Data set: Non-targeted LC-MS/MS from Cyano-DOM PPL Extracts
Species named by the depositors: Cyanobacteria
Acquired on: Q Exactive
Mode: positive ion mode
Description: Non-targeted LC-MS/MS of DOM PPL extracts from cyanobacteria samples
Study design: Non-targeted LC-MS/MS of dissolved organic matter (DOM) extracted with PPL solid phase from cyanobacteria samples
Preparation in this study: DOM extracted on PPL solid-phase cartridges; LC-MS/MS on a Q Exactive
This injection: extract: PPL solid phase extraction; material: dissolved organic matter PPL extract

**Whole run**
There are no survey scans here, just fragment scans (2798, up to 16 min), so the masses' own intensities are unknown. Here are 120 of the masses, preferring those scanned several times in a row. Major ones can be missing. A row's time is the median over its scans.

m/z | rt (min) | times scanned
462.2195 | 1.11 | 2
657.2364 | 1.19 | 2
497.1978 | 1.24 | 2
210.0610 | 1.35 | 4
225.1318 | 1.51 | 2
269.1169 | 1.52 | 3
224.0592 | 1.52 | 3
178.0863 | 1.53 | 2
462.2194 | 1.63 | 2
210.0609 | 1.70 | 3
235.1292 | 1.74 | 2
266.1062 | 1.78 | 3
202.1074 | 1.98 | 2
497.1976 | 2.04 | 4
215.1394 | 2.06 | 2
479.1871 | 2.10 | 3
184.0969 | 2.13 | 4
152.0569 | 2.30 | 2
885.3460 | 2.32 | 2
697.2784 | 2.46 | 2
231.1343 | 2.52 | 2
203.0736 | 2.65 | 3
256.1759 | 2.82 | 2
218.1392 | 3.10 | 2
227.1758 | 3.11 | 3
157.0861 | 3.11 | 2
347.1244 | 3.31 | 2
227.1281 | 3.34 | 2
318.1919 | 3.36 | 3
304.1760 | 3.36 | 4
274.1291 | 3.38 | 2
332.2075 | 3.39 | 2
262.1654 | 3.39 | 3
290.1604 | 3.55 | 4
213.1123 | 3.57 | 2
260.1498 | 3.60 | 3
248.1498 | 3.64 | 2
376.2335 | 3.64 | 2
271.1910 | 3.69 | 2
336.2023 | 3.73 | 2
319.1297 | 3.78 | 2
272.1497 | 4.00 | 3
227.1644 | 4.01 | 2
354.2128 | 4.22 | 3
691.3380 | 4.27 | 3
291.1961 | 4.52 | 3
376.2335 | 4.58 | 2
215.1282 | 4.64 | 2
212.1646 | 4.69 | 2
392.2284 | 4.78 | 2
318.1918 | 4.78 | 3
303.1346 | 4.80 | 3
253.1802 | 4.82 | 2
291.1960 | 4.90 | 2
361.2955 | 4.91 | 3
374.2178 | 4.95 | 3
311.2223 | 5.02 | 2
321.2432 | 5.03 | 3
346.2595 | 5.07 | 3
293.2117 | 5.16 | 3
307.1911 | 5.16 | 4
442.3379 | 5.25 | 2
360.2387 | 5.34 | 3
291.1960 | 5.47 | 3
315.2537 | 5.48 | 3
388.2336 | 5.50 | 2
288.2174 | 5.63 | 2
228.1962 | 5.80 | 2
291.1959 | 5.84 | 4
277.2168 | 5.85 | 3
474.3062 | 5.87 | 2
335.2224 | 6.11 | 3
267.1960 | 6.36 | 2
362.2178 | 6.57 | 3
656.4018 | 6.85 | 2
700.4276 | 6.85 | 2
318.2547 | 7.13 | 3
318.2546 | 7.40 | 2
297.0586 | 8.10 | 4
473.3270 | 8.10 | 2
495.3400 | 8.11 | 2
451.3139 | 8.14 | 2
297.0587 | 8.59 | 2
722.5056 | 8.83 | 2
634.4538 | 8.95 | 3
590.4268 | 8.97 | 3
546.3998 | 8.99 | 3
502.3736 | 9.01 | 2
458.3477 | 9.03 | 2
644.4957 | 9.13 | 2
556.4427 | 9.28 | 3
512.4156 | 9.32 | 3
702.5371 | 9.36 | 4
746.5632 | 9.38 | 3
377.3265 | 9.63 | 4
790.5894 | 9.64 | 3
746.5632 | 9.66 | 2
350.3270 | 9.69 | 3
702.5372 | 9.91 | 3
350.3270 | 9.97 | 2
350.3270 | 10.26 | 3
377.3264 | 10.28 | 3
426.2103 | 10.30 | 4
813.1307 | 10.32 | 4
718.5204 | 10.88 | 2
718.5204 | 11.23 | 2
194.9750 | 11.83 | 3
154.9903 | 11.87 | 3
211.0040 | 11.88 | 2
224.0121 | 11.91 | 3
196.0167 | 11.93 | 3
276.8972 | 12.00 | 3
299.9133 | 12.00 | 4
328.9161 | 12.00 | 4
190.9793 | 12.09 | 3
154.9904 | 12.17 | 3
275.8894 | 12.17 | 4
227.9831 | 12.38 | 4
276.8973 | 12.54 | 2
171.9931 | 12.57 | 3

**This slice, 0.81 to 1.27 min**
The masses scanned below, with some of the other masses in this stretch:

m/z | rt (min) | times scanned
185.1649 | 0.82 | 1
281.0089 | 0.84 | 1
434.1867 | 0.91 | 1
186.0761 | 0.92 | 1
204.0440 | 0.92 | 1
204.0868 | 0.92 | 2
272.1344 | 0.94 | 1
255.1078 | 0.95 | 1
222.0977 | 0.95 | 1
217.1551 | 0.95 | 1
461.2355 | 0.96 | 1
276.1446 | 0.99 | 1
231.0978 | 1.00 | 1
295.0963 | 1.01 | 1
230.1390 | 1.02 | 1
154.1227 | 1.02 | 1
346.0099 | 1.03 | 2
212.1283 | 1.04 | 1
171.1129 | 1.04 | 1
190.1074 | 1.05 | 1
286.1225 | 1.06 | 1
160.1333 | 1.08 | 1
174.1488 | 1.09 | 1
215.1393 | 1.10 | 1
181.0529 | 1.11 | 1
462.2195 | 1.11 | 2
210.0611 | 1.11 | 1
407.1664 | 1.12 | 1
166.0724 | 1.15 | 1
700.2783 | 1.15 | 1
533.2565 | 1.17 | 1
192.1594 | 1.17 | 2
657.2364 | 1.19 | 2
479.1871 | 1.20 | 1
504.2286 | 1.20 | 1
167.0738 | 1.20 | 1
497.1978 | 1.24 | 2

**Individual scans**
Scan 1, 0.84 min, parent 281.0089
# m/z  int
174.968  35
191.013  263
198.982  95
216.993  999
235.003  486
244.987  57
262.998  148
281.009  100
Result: Losses from the precursor: H2O to 262.998, CH2O2 to 235.003, CH2O2 + H2O to 216.993. Formula: undetermined. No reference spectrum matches.

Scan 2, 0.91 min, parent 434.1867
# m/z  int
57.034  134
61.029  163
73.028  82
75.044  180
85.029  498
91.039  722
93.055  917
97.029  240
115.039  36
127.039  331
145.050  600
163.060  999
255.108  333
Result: Ion C15H32NO13+, likely [M+NH4]+ of C15H28O13; structure open. Class: Glycerolipids.
Peak formulas, by exact mass:
  255.108 = C9H19O8+ loss of C6H13NO5
  163.060 = C6H11O5+
  145.050 = C6H9O4+
  127.039 = C6H7O3+
  97.029 = C5H5O2+
  93.055 = C3H9O3+
  91.039 = C3H7O3+
  85.029 = C4H5O2+
  75.044 = C3H7O2+
  73.028 = C3H5O2+
  61.029 = C2H5O2+
  57.034 = C3H5O+
Candidates for C15H28O13 [M+NH4]+, with the chance of each:
  OCC(O)COC1OC(COC2OC(CO)C(O)C(O)C2O)C(O)C(O)C1O (0.09)
  OCC1OC(OCC(O)COC2OC(CO)C(O)C(O)C2O)C(O)C(O)C1O (0.05)
  2-(D-glucopyranosyloxy)-3-hydroxypropyl D-galactopyranoside, OCC(COC1OC(CO)C(O)C(O)C1O)OC1OC(CO)C(O)C(O)C1O (0.04)
  none of these (0.82)

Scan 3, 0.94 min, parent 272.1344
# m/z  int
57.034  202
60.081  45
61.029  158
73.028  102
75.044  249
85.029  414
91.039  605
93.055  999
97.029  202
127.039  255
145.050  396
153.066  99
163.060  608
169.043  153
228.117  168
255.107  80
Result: Ion C9H22NO8+, likely [M+NH4]+ of C9H18O8; structure open.
Peak formulas, by exact mass:
  255.107 = C9H19O8+ loss of NH3
  163.060 = C6H11O5+
  145.050 = C6H9O4+
  127.039 = C6H7O3+
  97.029 = C5H5O2+
  93.055 = C3H9O3+ loss of C6H13NO5
  91.039 = C3H7O3+ loss of C6H15NO5
  85.029 = C4H5O2+
  75.044 = C3H7O2+ loss of C6H15NO6
  73.028 = C3H5O2+
  61.029 = C2H5O2+
  57.034 = C3H5O+
Candidates for C9H18O8 [M+NH4]+, with the chance of each:
  2-(alpha-galactosyl)glycerol, OCC(CO)OC1OC(CO)C(O)C(O)C1O (0.18)
  OCC(O)COC1OC(CO)C(O)C(O)C1O (0.08)
  none of these (0.74)

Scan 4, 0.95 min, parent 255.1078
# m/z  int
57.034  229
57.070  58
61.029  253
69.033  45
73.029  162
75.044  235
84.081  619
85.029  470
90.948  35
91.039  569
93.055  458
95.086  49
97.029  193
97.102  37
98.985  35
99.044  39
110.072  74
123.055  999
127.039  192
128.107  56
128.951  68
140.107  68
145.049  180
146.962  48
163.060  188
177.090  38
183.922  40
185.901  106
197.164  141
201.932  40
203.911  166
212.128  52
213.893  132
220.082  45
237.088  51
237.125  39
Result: Elutes with scan 3, and together they fit one molecule, C9H18O8, as [M+NH4]+ there and [M+H]+ here. Going by this scan only: Losses from the precursor: C6H10O5 to 93.055, C6H12O6 to 75.044. Fragments with one fitting formula: 163.060 C6H11O5+, 128.107 C7H14NO+, 123.055 C6H7N2O+, 110.072 C5H8N3+, 93.055 C3H9O3+, 91.039 C3H7O3+, 84.081 C5H10N+, 75.044 C3H7O2+, 73.029 C3H5O2+, 61.029 C2H5O2+, 57.070 C4H9+, 57.034 C3H5O+. Often a marker: 163.060 (hexose oxonium), 84.081 (lysine or pipecolate immonium); isomers are possible. Formula: undetermined. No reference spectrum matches.

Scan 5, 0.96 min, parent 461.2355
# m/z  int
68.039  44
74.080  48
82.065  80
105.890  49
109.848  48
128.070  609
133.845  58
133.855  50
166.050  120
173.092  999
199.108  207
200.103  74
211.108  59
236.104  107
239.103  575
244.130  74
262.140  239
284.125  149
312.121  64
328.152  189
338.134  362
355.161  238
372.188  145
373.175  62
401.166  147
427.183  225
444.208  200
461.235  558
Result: Ion C18H33N6O8+, likely [M+H]+ of C18H32N6O8; structure open. Class: Carboxylic acids and derivatives.
Peak formulas, by exact mass:
  461.235 = C18H33N6O8+ precursor
  444.208 = C18H30N5O8+ loss of NH3
  401.166 = C16H25N4O8+ loss of C2H8N2
  372.188 = C15H26N5O6+ loss of C3H7NO2
  355.161 = C15H23N4O6+ loss of C3H10N2O2
  338.134 = C15H20N3O6+
  284.125 = C12H18N3O5+ loss of C6H15N3O3
  262.140 = C10H20N3O5+ loss of C8H13N3O3
  244.130 = C10H18N3O4+
  239.103 = C11H15N2O4+
  236.104 = C11H14N3O3+
  211.108 = C10H15N2O3+
  200.103 = C8H14N3O3+
  199.108 = C9H15N2O3+
  173.092 = C7H13N2O3+
  166.050 = C8H8NO3+
  128.070 = C6H10NO2+
  82.065 = C5H8N+
Candidates for C18H32N6O8 [M+H]+, with the chance of each:
  CC(N)C(=O)NC(CCC(=O)NC(CCCC(N)C(=O)O)C(=O)NC(C)C(=O)O)C(N)=O (in silico) (0.21)
  none of these (0.79)

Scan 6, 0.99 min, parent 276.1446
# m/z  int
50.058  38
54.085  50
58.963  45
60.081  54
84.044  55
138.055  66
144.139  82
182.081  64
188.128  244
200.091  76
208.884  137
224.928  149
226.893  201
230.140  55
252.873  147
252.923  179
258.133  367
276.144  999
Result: Ion formula probably C12H22NO6+.
Peak formulas, by exact mass:
  276.144 = C12H22NO6+ precursor
  258.133 = C12H20NO5+ loss of H2O
  200.091 = C9H14NO4+ loss of C3H8O2
  188.128 = C9H18NO3+ loss of C3H4O3
  182.081 = C9H12NO3+
  144.139 = C8H18NO+ loss of C4H4O5
  138.055 = C7H8NO2+
  84.044 = C4H6NO+ loss of C8H16O5
  60.081 = C3H10N+
Candidates for C12H21NO6 [M+H]+, with the chance of each:
  CC(=O)NC(C(O)C(O)CO)C1(C(=O)O)CCCC1 (0.14)
  none of these (0.86)

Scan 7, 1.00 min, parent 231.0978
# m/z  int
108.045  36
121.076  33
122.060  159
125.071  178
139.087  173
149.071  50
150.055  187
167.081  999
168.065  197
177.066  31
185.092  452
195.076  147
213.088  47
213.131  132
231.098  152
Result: Ion C9H15N2O5+, likely [M+H]+ of C9H14N2O5; structure open.
Peak formulas, by exact mass:
  231.098 = C9H15N2O5+ precursor
  213.088 = C9H13N2O4+ loss of H2O
  195.076 = C9H11N2O3+ loss of 2 H2O
  185.092 = C8H13N2O3+ loss of CH2O2
  168.065 = C8H10NO3+ loss of CH5NO2
  167.081 = C8H11N2O2+ loss of CH2O2 + H2O
  150.055 = C8H8NO2+
  149.071 = C8H9N2O+
  139.087 = C7H11N2O+ loss of C2H4O4
  125.071 = C6H9N2O+ loss of C3H6O4
  122.060 = C7H8NO+ loss of C2H7NO4

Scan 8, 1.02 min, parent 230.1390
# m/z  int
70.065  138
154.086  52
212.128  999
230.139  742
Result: The ion is C11H20NO4+.
Peak formulas, by exact mass:
  230.139 = C11H20NO4+ precursor
  212.128 = C11H18NO3+ loss of H2O
  154.086 = C8H12NO2+ loss of C3H8O2
  70.065 = C4H8N+ loss of C7H12O4

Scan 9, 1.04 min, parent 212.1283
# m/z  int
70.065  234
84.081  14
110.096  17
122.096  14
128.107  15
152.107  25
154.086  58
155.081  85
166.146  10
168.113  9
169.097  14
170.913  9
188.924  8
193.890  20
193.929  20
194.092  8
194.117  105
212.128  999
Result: The ion is C11H18NO3+.
Peak formulas, by exact mass:
  212.128 = C11H18NO3+ precursor
  194.117 = C11H16NO2+ loss of H2O
  154.086 = C8H12NO2+ loss of C3H6O
  152.107 = C9H14NO+ loss of C2H4O2
  128.107 = C7H14NO+ loss of C4H4O2
  122.096 = C8H12N+ loss of C3H6O3
  110.096 = C7H12N+ loss of C4H6O3
  84.081 = C5H10N+ loss of C6H8O3
  70.065 = C4H8N+ loss of C7H10O3

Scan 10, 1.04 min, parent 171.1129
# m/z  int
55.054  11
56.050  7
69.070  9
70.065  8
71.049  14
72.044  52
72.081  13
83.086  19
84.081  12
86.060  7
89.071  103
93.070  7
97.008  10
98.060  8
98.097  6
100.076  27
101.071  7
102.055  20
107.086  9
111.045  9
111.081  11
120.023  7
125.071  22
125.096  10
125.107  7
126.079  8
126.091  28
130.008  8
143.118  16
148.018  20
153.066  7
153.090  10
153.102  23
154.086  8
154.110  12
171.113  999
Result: Ion formula probably C8H15N2O2+.
Peak formulas, by exact mass:
  171.113 = C8H15N2O2+ precursor
  154.086 = C8H12NO2+ loss of NH3
  153.102 = C8H13N2O+ loss of H2O
  143.118 = C7H15N2O+ loss of CO
  126.091 = C7H12NO+ loss of CH3NO
  125.107 = C7H13N2+ loss of CH2O2
  125.071 = C6H9N2O+ loss of C2H6O
  111.081 = C7H11O+ loss of CH4N2O
  111.045 = C6H7O2+ loss of C2H8N2
  102.055 = C4H8NO2+ loss of C4H7N
  101.071 = C4H9N2O+ loss of C4H6O
  100.076 = C5H10NO+ loss of C3H5NO
  98.097 = C6H12N+ loss of C2H3NO2
  98.060 = C5H8NO+ loss of C3H7NO
  93.070 = C7H9+ loss of CH6N2O2
  89.071 = C3H9N2O+ loss of C5H6O
  86.060 = C4H8NO+ loss of C4H7NO
  84.081 = C5H10N+ loss of C3H5NO2
  83.086 = C6H11+ loss of C2H4N2O2
  72.081 = C4H10N+ loss of C4H5NO2
  72.044 = C3H6NO+ loss of C5H9NO
  71.049 = C4H7O+ loss of C4H8N2O
  70.065 = C4H8N+ loss of C4H7NO2
  69.070 = C5H9+ loss of C3H6N2O2
  56.050 = C3H6N+ loss of C5H9NO2
  55.054 = C4H7+ loss of C4H8N2O2

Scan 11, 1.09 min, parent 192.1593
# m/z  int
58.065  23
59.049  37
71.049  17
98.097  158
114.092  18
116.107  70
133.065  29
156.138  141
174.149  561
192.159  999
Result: Putatively Triisopropanolamine (C9H21NO3, [M+H]+): CC(O)CN(CC(C)O)CC(C)O.
Peak formulas, by exact mass:
  192.159 = C9H22NO3+ precursor
  174.149 = C9H20NO2+ loss of H2O
  156.138 = C9H18NO+ loss of 2 H2O
  116.107 = C6H14NO+ loss of C3H8O2
  114.092 = C6H12NO+
  98.097 = C6H12N+
  59.049 = C3H7O+ loss of C6H15NO2

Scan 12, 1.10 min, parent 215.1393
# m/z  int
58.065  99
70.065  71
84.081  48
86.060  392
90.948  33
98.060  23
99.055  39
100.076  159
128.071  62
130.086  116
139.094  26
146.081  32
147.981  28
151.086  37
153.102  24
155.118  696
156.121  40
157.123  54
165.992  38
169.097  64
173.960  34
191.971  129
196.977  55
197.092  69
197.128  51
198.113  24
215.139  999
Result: Ion C10H19N2O3+, likely [M+H]+ of C10H18N2O3; structure open.
Peak formulas, by exact mass:
  215.139 = C10H19N2O3+ precursor
  197.128 = C10H17N2O2+ loss of H2O
  169.097 = C8H13N2O2+ loss of C2H6O
  155.118 = C8H15N2O+ loss of C2H4O2
  151.086 = C8H11N2O+
  146.081 = C6H12NO3+ loss of C4H7N
  130.086 = C6H12NO2+ loss of C4H7NO
  128.071 = C6H10NO2+ loss of C4H9NO
  100.076 = C5H10NO+ loss of C5H9NO2
  99.055 = C4H7N2O+ loss of C6H12O2
  86.060 = C4H8NO+ loss of C6H11NO2
  84.081 = C5H10N+ loss of C5H9NO3
  70.065 = C4H8N+ loss of C6H11NO3
  58.065 = C3H8N+ loss of C7H11NO3
Candidates for C10H18N2O3 [M+H]+, with the chance of each:
  H-Pro-Val-OH, CC(C)C(NC(=O)C1CCCN1)C(=O)O (0.12)
  none of these (0.88)

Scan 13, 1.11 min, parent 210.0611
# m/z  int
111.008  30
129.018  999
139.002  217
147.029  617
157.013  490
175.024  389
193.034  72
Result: Putatively Citric acid (C6H8O7, [M+NH4]+): O=C(O)CC(O)(CC(=O)O)C(=O)O. Class: Organic acids and derivatives / Carboxylic acids and derivatives.
Peak formulas, by exact mass:
  193.034 = C6H9O7+ loss of NH3
  175.024 = C6H7O6+ loss of H2O + NH3
  157.013 = C6H5O5+ loss of 2 H2O + NH3
  147.029 = C5H7O5+ loss of CH5NO2
  129.018 = C5H5O4+
  111.008 = C5H3O3+

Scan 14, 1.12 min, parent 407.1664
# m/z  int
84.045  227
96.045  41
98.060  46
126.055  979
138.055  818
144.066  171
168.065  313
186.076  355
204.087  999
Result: The ion is C16H27N2O10+. Class: Organooxygen compounds.
Peak formulas, by exact mass:
  204.087 = C8H14NO5+
  186.076 = C8H12NO4+
  168.065 = C8H10NO3+
  144.066 = C6H10NO3+
  138.055 = C7H8NO2+
  126.055 = C6H8NO2+
  98.060 = C5H8NO+
  96.045 = C5H6NO+
  84.045 = C4H6NO+

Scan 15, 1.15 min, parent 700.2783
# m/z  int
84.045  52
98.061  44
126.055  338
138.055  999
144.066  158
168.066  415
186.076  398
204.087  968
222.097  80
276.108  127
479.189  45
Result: Ion C27H46N3O18+, likely [M+H]+ of C27H45N3O18; structure open. Class: Organooxygen compounds.
Peak formulas, by exact mass:
  479.189 = C19H31N2O12+
  276.108 = C11H18NO7+
  222.097 = C8H16NO6+
  204.087 = C8H14NO5+
  186.076 = C8H12NO4+
  168.066 = C8H10NO3+
  144.066 = C6H10NO3+
  138.055 = C7H8NO2+
  126.055 = C6H8NO2+
  98.061 = C5H8NO+
  84.045 = C4H6NO+
Candidates for C27H45N3O18 [M+H]+, with the chance of each:
  CC(=O)NC1C(O)OC(CO)C(OC2OC(CO)C(OC3OC(CO)C(O)C(O)C3NC(C)=O)C(OC(C)C(=O)O)C2NC(C)=O)C1O (0.47)
  none of these (0.53)

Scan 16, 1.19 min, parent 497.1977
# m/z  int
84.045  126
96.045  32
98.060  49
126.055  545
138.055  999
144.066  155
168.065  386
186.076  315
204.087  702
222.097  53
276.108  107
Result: [M+H]+, C19H32N2O13, N(C(C)=O)C1C(OC2C(CO)OC(O)C(NC(C)=O)C2OC(C)C(=O)O)OC(CO)C(O)C1O, (NAG)(NAM)-None [level 2]. (Organic oxygen compounds / Organooxygen compounds).
Peak formulas, by exact mass:
  276.108 = C11H18NO7+
  204.087 = C8H14NO5+ HexNAc oxonium
  186.076 = C8H12NO4+
  168.065 = C8H10NO3+
  144.066 = C6H10NO3+
  138.055 = C7H8NO2+
  126.055 = C6H8NO2+
  98.060 = C5H8NO+
  84.045 = C4H6NO+

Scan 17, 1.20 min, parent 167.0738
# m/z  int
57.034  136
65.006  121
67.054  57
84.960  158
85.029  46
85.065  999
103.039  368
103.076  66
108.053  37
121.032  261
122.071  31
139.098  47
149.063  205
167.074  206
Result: Ion C6H15O3S+, likely [M+H]+ of C6H14O3S; structure open.
Peak formulas, by exact mass:
  167.074 = C6H15O3S+ precursor
  149.063 = C6H13O2S+ loss of H2O
  121.032 = C4H9O2S+ loss of C2H6O
  103.076 = C5H11O2+ loss of CH4OS
  103.039 = C4H7O3+
  85.065 = C5H9O+
  85.029 = C4H5O2+
  67.054 = C5H7+
  65.006 = CH5OS+ loss of C5H10O2
  57.034 = C3H5O+
Candidates for C6H14O3S [M+H]+, with the chance of each:
  C[S+]([O-])CCC(O)CCO (in silico) (0.15)
  CC(O)C(O)CC[S+](C)[O-] (in silico) (0.06)
  none of these (0.79)

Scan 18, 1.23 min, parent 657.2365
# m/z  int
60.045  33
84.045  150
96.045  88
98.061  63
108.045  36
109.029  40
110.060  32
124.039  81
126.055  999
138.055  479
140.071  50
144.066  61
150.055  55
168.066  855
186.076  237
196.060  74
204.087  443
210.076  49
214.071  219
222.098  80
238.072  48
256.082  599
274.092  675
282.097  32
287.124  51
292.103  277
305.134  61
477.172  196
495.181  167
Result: The ion is C25H41N2O18+. Class: Organooxygen compounds.
Peak formulas, by exact mass:
  495.181 = C19H31N2O13+ loss of C6H10O5
  477.172 = C19H29N2O12+ loss of C6H12O6
  305.134 = C12H21N2O7+
  292.103 = C11H18NO8+
  287.124 = C12H19N2O6+
  274.092 = C11H16NO7+
  256.082 = C11H14NO6+
  238.072 = C11H12NO5+
  222.098 = C8H16NO6+
  214.071 = C9H12NO5+
  210.076 = C10H12NO4+
  204.087 = C8H14NO5+
  196.060 = C9H10NO4+
  186.076 = C8H12NO4+
  168.066 = C8H10NO3+
  150.055 = C8H8NO2+
  144.066 = C6H10NO3+
  140.071 = C7H10NO2+
  138.055 = C7H8NO2+
  126.055 = C6H8NO2+
  124.039 = C6H6NO2+
  109.029 = C6H5O2+
  98.061 = C5H8NO+
  96.045 = C5H6NO+
  84.045 = C4H6NO+

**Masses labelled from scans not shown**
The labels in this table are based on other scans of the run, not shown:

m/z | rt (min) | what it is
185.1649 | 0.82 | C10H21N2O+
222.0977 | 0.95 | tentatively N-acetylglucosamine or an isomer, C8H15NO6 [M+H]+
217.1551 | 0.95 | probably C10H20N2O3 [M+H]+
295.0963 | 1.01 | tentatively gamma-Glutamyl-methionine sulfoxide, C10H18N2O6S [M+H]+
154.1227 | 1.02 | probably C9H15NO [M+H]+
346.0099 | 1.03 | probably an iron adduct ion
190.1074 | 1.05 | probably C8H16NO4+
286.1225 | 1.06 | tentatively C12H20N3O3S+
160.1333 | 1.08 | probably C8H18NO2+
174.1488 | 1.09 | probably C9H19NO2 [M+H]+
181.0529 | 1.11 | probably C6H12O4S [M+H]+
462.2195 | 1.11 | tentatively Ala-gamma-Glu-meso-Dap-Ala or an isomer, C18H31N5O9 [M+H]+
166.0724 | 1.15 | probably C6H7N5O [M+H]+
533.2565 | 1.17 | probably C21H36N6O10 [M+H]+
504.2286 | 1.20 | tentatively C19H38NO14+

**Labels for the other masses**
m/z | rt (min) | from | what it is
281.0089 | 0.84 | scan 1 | unlabelled
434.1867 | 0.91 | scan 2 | probably C15H28O13 [M+NH4]+
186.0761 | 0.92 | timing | probably [M+H-2H2O]+ of the molecule that gives 222.0977 (tentatively N-acetylglucosamine or an isomer)
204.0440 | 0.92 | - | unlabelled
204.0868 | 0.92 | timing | probably [M+H-H2O]+ of the molecule that gives 222.0977 (tentatively N-acetylglucosamine or an isomer)
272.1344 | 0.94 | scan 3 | probably C9H18O8 [M+NH4]+
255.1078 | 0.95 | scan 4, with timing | probably [M+H]+ of the molecule that gives 272.1344 (C9H18O8)
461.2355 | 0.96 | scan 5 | probably C18H32N6O8 [M+H]+
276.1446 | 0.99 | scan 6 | tentatively C12H22NO6+
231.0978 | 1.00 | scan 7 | probably C9H14N2O5 [M+H]+
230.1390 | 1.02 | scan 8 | C11H20NO4+
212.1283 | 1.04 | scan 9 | C11H18NO3+
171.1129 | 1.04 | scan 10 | tentatively C8H15N2O2+
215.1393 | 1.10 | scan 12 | probably C10H18N2O3 [M+H]+
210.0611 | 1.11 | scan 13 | putatively Citric acid, C6H8O7 [M+NH4]+
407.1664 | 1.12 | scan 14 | C16H27N2O10+
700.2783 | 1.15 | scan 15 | probably C27H45N3O18 [M+H]+
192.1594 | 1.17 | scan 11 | putatively Triisopropanolamine, C9H21NO3 [M+H]+, usually a lab contaminant
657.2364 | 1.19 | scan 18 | C25H41N2O18+
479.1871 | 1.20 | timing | probably [M+H-H2O]+ of the molecule that gives 497.1978 (putatively (NAG)(NAM)-None)
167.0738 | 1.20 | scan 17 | probably C6H14O3S [M+H]+
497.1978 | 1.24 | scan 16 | putatively (NAG)(NAM)-None, C19H32N2O13 [M+H]+

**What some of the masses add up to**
- At 0.94 min, 2 masses probably come from one molecule, C9H18O8: 272.1344 [M+NH4]+ and 255.1078 [M+H]+.
- At 0.95 min, 3 masses probably come from one molecule, tentatively N-acetylglucosamine or an isomer (C8H15NO6): 222.0977 [M+H]+, 204.0868 [M+H-H2O]+ and 186.0761 [M+H-2H2O]+.
- At 1.24 min, 2 masses probably come from one molecule, putatively (NAG)(NAM)-None (C19H32N2O13): 497.1978 [M+H]+ and 479.1871 [M+H-H2O]+.